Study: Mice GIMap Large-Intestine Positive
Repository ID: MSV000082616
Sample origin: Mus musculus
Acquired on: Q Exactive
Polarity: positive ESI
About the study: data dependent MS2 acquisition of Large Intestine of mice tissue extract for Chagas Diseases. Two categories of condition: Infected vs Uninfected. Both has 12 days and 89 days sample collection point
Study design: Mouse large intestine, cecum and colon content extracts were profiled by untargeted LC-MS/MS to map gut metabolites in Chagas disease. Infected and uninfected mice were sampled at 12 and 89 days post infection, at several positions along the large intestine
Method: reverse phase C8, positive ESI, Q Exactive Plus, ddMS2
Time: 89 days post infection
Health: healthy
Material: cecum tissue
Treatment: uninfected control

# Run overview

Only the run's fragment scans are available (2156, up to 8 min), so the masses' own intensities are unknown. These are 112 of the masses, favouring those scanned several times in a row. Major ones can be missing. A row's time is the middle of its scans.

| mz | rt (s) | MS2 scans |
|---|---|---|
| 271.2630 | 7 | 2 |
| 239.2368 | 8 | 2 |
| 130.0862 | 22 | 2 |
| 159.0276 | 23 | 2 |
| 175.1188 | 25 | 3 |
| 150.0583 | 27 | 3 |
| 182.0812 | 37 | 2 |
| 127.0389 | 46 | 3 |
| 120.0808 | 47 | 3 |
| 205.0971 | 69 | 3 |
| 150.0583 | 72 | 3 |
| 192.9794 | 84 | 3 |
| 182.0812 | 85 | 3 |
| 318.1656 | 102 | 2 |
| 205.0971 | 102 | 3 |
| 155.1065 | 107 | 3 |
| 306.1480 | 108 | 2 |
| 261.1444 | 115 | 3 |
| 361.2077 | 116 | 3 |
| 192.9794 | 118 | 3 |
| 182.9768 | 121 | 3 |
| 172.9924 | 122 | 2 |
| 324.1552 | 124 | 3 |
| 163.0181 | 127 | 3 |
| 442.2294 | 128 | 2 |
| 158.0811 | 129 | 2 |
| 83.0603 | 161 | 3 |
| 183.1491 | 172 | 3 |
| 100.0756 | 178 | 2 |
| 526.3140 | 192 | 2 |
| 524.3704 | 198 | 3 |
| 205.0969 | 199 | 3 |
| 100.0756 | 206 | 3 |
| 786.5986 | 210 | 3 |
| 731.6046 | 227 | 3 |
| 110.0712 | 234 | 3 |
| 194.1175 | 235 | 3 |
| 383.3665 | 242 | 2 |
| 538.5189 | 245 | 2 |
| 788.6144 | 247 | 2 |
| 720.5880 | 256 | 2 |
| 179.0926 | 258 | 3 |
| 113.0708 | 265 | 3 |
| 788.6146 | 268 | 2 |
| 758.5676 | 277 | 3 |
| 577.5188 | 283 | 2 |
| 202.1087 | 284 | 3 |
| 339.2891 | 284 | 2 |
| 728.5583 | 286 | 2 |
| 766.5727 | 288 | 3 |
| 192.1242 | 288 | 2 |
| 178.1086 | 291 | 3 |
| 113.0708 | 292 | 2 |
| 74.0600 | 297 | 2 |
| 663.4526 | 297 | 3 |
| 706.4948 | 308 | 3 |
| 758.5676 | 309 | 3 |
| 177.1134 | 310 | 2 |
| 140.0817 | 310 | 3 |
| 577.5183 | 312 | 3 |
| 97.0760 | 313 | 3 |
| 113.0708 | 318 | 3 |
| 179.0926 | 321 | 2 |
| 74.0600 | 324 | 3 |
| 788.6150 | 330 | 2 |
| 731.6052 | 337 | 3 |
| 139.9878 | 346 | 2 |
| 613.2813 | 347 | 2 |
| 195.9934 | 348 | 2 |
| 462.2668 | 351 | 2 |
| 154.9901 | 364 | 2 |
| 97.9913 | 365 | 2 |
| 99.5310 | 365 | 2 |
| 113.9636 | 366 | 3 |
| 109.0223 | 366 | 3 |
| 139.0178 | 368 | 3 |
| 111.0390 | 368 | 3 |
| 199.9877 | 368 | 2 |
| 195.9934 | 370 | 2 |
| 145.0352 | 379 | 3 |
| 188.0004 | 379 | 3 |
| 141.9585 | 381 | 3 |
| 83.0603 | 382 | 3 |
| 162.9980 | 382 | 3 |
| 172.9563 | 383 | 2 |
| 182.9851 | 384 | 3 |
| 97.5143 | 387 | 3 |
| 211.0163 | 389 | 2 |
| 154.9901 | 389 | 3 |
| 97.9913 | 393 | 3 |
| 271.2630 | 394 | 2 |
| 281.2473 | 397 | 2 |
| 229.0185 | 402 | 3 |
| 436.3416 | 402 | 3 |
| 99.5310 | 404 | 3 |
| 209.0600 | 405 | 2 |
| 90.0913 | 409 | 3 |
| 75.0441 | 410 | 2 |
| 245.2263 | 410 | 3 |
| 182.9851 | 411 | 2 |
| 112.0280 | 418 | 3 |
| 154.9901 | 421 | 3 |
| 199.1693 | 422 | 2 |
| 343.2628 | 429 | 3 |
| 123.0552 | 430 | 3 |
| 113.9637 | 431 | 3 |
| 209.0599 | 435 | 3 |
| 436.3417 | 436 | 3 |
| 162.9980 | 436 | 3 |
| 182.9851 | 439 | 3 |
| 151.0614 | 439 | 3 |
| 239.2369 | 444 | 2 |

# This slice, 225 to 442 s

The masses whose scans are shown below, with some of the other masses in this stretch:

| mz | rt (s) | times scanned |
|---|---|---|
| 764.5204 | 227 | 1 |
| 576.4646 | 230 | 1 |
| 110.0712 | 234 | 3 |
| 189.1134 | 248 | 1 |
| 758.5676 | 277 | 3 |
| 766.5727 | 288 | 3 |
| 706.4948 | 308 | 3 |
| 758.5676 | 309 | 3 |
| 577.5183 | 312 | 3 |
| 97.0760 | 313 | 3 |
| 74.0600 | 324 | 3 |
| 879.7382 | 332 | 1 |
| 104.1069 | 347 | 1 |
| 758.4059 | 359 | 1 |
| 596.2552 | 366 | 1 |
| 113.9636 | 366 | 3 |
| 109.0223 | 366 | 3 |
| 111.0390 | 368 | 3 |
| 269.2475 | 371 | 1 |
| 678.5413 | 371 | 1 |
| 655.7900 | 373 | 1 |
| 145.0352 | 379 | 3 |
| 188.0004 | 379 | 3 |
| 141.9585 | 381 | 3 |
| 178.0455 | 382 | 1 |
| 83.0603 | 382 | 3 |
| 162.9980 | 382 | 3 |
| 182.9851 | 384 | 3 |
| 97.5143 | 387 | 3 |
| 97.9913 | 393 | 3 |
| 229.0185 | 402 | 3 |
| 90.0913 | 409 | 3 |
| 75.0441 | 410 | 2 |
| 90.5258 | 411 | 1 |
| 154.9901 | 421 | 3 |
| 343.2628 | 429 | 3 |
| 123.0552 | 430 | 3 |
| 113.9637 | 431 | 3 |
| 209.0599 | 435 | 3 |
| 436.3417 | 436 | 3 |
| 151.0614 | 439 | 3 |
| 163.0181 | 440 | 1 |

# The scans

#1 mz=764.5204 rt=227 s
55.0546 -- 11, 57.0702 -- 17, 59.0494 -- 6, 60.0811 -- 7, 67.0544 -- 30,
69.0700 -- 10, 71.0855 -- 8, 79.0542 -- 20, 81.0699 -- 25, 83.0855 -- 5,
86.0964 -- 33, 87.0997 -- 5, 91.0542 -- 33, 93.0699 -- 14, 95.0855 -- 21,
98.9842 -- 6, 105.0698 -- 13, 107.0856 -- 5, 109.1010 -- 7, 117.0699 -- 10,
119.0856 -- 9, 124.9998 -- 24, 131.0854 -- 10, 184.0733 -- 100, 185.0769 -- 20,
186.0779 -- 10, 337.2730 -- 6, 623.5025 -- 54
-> Ion formula probably C43H75NO8P+. Likely class: Glycerophospholipids.
Fragment ions:
  m/z 623.5025 C41H67O4+
  m/z 337.2730 C21H37O3+
  m/z 184.0733 C5H15NO4P+
  m/z 131.0854 C10H11+
  m/z 124.9998 C2H6O4P+
  m/z 119.0856 C9H11+
  m/z 117.0699 C9H9+
  m/z 109.1010 C8H13+
  m/z 107.0856 C8H11+
  m/z 105.0698 C8H9+
  m/z 98.9842 H4O4P+
  m/z 95.0855 C7H11+
  m/z 93.0699 C7H9+
  m/z 91.0542 C7H7+
  m/z 86.0964 C5H12N+
  m/z 83.0855 C6H11+
  m/z 81.0699 C6H9+
  m/z 79.0542 C6H7+
  m/z 71.0855 C5H11+
  m/z 69.0700 C5H9+
  m/z 67.0544 C5H7+
  m/z 60.0811 C3H10N+
  m/z 59.0494 C3H7O+
  m/z 57.0702 C4H9+
  m/z 55.0546 C4H7+

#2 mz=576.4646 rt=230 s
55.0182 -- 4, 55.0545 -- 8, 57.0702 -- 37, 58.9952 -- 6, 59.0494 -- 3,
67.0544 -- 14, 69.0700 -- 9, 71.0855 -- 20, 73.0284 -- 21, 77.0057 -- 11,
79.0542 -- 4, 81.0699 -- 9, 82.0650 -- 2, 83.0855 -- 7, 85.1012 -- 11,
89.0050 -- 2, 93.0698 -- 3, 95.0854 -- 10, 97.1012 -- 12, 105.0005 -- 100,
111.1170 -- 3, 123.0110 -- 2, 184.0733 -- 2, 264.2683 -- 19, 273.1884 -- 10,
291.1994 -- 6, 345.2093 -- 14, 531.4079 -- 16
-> Ion C32H66NO5S+, likely [M+NH4]+ of C32H62O5S; structure open. Likely class: Carboxylic acids and derivatives.
Fragment ions:
  m/z 531.4079 C30H59O5S+
  m/z 291.1994 C15H31O3S+
  m/z 273.1884 C15H29O2S+
  m/z 264.2683 C18H34N+
  m/z 105.0005 C3H5O2S+
  m/z 97.1012 C7H13+
  m/z 95.0854 C7H11+
  m/z 85.1012 C6H13+
  m/z 83.0855 C6H11+
  m/z 81.0699 C6H9+
  m/z 77.0057 C2H5OS+
  m/z 73.0284 C3H5O2+
  m/z 71.0855 C5H11+
  m/z 69.0700 C5H9+
  m/z 67.0544 C5H7+
  m/z 58.9952 C2H3S+
  m/z 57.0702 C4H9+
  m/z 55.0545 C4H7+
Possible structures for C32H62O5S [M+NH4]+ (probability):
  CCCCCCCCCCCCCCOC(=O)CCS(=O)CCC(=O)OCCCCCCCCCCCC (in silico), p=20%
  something else, p=80%

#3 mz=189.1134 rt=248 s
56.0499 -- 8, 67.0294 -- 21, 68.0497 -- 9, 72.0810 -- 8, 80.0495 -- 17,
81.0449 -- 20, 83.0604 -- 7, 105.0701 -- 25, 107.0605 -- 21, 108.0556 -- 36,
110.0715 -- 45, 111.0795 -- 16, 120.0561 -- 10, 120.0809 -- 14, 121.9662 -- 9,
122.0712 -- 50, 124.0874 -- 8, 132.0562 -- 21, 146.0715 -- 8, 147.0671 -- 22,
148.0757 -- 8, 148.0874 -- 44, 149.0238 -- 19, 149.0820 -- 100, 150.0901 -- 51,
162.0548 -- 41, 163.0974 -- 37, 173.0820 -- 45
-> Ion formula probably C10H13N4+. This scan alone may not settle the call.
Fragment ions:
  m/z 173.0820 C9H9N4+
  m/z 163.0974 C8H11N4+
  m/z 150.0901 C7H10N4+•
  m/z 149.0820 C7H9N4+
  m/z 148.0874 C8H10N3+
  m/z 147.0671 C7H7N4+
  m/z 146.0715 C8H8N3+
  m/z 132.0562 C7H6N3+
  m/z 124.0874 C6H10N3+
  m/z 122.0712 C6H8N3+
  m/z 120.0809 C8H10N+
  m/z 120.0561 C6H6N3+
  m/z 110.0715 C5H8N3+
  m/z 108.0556 C5H6N3+
  m/z 107.0605 C6H7N2+
  m/z 105.0701 C8H9+
  m/z 83.0604 C4H7N2+
  m/z 81.0449 C4H5N2+
  m/z 80.0495 C5H6N+
  m/z 72.0810 C4H10N+
  m/z 68.0497 C4H6N+
  m/z 67.0294 C3H3N2+
  m/z 56.0499 C3H6N+

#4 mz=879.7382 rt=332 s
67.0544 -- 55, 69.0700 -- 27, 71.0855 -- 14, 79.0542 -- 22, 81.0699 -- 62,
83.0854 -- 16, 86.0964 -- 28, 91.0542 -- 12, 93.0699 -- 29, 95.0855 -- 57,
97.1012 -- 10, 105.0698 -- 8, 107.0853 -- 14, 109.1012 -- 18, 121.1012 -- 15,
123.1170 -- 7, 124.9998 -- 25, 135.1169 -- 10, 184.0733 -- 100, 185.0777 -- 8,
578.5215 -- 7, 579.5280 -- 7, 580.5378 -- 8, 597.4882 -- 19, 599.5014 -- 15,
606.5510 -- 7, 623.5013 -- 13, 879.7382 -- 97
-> Low-mass fragments fit 135.1169 C10H15+, 123.1170 C9H15+, 121.1012 C9H13+, 109.1012 C8H13+, 107.0853 C8H11+, 105.0698 C8H9+, 97.1012 C7H13+, 95.0855 C7H11+, 93.0699 C7H9+, 91.0542 C7H7+, 86.0964 C5H12N+, 83.0854 C6H11+, 81.0699 C6H9+, 79.0542 C6H7+, 71.0855 C5H11+, 69.0700 C5H9+, 67.0544 C5H7+. No confident formula. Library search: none.

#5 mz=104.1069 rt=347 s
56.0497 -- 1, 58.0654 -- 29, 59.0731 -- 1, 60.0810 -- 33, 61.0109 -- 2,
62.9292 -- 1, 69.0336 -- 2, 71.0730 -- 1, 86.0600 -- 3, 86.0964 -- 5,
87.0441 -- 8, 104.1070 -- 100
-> [M]+ of C5H14NO; a weak lead is Choline, C[N+](C)(C)CCO or something close to it.
Fragment ions:
  m/z 104.1070 C5H14NO+ precursor
  m/z 86.0964 C5H12N+
  m/z 60.0810 C3H10N+
  m/z 58.0654 C3H8N+
Possible structures for C5H14NO [M]+ (probability):
  Choline, C[N+](C)(C)CCO, p=47%
  something else, p=53%

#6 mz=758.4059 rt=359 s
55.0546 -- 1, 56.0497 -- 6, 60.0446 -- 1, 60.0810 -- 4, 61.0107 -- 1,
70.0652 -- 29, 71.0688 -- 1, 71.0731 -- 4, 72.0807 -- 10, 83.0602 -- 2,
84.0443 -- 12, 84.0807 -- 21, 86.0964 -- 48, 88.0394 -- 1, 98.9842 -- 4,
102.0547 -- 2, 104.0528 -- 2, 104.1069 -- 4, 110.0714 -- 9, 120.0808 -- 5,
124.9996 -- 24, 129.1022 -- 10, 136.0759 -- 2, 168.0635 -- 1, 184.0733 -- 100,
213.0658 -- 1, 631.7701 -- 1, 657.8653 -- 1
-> Low-mass fragments fit 129.1022 C6H13N2O+, 110.0714 C5H8N3+, 86.0964 C5H12N+, 84.0807 C5H10N+, 84.0443 C4H6NO+, 72.0807 C4H10N+, 70.0652 C4H8N+, 56.0497 C3H6N+. No confident formula. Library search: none.

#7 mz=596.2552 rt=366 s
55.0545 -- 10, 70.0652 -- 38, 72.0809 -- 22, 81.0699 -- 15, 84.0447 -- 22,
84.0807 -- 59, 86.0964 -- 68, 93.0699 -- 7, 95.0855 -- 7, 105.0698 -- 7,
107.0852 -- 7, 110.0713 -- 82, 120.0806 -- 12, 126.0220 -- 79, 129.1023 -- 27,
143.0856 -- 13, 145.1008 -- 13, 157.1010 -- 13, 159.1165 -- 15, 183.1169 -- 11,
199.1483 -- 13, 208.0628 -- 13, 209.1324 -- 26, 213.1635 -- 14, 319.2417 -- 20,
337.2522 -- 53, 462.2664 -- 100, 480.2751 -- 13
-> Ion formula probably C26H46NO10S2+. Likely class: Steroids and steroid derivatives.
Fragment ions:
  m/z 337.2522 C24H33O+
  m/z 319.2417 C24H31+
  m/z 213.1635 C16H21+
  m/z 209.1324 C16H17+
  m/z 208.0628 C7H14NO4S+
  m/z 199.1483 C15H19+
  m/z 183.1169 C14H15+
  m/z 159.1165 C12H15+
  m/z 157.1010 C12H13+
  m/z 145.1008 C11H13+
  m/z 143.0856 C11H11+
  m/z 126.0220 C2H8NO3S+
  m/z 120.0806 C8H10N+
  m/z 107.0852 C8H11+
  m/z 105.0698 C8H9+
  m/z 95.0855 C7H11+
  m/z 93.0699 C7H9+
  m/z 86.0964 C5H12N+
  m/z 84.0807 C5H10N+
  m/z 84.0447 C4H6NO+
  m/z 81.0699 C6H9+
  m/z 72.0809 C4H10N+
  m/z 70.0652 C4H8N+
  m/z 55.0545 C4H7+

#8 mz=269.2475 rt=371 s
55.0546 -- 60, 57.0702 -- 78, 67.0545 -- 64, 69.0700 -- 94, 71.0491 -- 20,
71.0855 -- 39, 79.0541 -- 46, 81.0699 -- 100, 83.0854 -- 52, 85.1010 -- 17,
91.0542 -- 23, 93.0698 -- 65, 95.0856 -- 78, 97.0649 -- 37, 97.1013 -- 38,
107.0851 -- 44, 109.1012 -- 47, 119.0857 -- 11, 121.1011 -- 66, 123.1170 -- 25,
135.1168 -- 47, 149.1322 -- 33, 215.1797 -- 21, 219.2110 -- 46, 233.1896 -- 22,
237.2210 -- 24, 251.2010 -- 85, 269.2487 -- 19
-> Ion C17H33O2+, likely [M+H]+ of C17H32O2; structure open.
Fragment ions:
  m/z 269.2487 C17H33O2+ precursor
  m/z 237.2210 C16H29O+
  m/z 219.2110 C16H27+
  m/z 135.1168 C10H15+
  m/z 123.1170 C9H15+
  m/z 121.1011 C9H13+
  m/z 119.0857 C9H11+
  m/z 109.1012 C8H13+
  m/z 107.0851 C8H11+
  m/z 97.1013 C7H13+
  m/z 97.0649 C6H9O+
  m/z 95.0856 C7H11+
  m/z 93.0698 C7H9+
  m/z 91.0542 C7H7+
  m/z 85.1010 C6H13+
  m/z 83.0854 C6H11+
  m/z 81.0699 C6H9+
  m/z 79.0541 C6H7+
  m/z 71.0855 C5H11+
  m/z 71.0491 C4H7O+
  m/z 69.0700 C5H9+
  m/z 67.0545 C5H7+
  m/z 57.0702 C4H9+
  m/z 55.0546 C4H7+

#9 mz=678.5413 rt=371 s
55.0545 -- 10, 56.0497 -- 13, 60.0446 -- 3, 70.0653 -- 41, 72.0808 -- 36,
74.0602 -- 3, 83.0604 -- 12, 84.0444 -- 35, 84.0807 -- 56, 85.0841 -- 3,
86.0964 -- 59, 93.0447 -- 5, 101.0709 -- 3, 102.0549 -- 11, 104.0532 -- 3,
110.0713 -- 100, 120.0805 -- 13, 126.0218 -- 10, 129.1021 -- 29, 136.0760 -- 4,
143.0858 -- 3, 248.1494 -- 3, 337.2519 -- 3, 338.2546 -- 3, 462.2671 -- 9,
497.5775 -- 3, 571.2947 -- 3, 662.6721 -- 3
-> Low-mass fragments fit 129.1021 C6H13N2O+, 120.0805 C8H10N+, 110.0713 C5H8N3+, 102.0549 C4H8NO2+, 93.0447 C5H5N2+, 86.0964 C5H12N+, 84.0807 C5H10N+, 84.0444 C4H6NO+, 83.0604 C4H7N2+, 72.0808 C4H10N+, 70.0653 C4H8N+, 56.0497 C3H6N+, 55.0545 C4H7+. Ranked ion formulas (unconfirmed): C39H72N3O6+ 0.15. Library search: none.

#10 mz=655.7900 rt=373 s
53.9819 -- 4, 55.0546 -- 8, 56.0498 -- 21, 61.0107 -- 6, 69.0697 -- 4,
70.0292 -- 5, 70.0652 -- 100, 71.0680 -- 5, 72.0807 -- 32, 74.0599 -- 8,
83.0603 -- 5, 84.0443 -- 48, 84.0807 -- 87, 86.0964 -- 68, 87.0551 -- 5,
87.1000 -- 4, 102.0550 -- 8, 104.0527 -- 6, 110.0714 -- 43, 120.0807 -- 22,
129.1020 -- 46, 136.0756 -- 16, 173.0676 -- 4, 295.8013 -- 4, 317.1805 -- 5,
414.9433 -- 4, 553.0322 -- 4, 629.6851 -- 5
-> Low-mass fragments fit 136.0756 C8H10NO+, 129.1020 C6H13N2O+, 120.0807 C8H10N+, 110.0714 C5H8N3+, 102.0550 C4H8NO2+, 86.0964 C5H12N+, 84.0807 C5H10N+, 84.0443 C4H6NO+, 74.0599 C3H8NO+, 72.0807 C4H10N+, 70.0652 C4H8N+, 56.0498 C3H6N+, 55.0546 C4H7+. No confident formula. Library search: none.

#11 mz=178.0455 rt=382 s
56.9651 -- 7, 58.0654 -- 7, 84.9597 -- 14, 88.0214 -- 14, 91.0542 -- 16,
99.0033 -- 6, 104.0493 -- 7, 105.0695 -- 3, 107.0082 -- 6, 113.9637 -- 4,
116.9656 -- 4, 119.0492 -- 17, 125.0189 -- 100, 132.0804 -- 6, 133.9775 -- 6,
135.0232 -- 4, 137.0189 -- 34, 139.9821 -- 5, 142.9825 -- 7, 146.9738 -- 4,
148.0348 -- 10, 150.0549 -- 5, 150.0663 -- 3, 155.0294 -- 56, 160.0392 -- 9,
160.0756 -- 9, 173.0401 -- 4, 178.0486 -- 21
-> No confident formula. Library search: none.

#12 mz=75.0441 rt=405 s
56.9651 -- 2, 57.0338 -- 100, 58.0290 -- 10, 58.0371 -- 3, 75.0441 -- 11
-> Ion C3H7O2+, likely [M+H]+ of C3H6O2; structure open.
Fragment ions:
  m/z 75.0441 C3H7O2+ precursor
  m/z 57.0338 C3H5O+
Possible structures (probability):
  propionate, CCC(=O)O as [M+H]+, p=16%
  Reuterin, O=CCCO as [M+H]+, p=13%
  Hydroxyacetone, CC(=O)CO as [M+H]+, p=11%
  Glycerol, OCC(O)CO as [M+H-H2O]+, p=5%
  something else, p=55%

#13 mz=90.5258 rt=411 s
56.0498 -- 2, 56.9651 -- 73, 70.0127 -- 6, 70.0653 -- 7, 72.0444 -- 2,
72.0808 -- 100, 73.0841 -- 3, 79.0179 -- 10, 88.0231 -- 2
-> No confident formula. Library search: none.

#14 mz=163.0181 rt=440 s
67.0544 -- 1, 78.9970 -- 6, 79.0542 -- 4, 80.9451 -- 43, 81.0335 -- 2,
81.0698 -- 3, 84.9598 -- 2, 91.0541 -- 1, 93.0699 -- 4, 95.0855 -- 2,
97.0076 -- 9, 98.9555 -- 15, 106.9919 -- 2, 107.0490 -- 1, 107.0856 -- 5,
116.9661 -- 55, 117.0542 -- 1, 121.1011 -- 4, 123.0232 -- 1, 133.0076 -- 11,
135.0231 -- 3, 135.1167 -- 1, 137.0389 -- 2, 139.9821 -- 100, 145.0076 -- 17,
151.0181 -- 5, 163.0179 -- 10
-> Ion formula probably C12H3O+. May be an in-source fragment. Much of the strong signal is not assigned to this ion.

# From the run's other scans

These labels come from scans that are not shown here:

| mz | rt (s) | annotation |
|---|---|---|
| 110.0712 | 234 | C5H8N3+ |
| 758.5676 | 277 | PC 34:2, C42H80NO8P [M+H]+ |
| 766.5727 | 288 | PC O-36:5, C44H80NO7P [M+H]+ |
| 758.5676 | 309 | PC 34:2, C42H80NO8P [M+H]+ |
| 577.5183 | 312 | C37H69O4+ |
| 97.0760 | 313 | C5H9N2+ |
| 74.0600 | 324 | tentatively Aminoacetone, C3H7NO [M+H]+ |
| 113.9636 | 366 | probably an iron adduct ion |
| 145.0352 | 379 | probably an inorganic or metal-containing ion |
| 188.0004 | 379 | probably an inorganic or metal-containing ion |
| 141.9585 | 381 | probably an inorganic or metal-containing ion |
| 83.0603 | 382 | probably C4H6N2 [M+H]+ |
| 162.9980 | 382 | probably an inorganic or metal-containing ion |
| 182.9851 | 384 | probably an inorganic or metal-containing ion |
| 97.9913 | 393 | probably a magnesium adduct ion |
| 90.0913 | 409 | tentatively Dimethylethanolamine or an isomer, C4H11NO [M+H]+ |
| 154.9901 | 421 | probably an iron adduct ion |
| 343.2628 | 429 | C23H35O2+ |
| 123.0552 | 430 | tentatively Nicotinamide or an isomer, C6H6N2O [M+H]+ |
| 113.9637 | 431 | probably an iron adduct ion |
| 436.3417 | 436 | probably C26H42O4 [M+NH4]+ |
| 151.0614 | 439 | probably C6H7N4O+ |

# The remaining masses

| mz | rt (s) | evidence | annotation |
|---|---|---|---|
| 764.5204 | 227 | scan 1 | tentatively C43H75NO8P+ |
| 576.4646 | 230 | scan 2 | probably C32H62O5S [M+NH4]+ |
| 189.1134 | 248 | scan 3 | tentatively C10H13N4+ |
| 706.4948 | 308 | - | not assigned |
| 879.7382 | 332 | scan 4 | not assigned |
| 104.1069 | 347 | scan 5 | tentatively Choline or an isomer, C5H14NO [M]+ |
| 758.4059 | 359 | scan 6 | not assigned |
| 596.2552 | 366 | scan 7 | tentatively C26H46NO10S2+ |
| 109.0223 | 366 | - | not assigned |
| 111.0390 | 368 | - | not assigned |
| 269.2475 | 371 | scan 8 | probably C17H32O2 [M+H]+ |
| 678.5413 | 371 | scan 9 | not assigned |
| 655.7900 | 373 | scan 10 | not assigned |
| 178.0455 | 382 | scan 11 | not assigned |
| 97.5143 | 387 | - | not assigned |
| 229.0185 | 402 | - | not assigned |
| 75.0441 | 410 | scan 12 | probably C3H6O2 [M+H]+ |
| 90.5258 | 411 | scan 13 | not assigned |
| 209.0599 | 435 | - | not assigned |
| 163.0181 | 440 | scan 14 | tentatively C12H3O+ (the spectrum may be mixed) |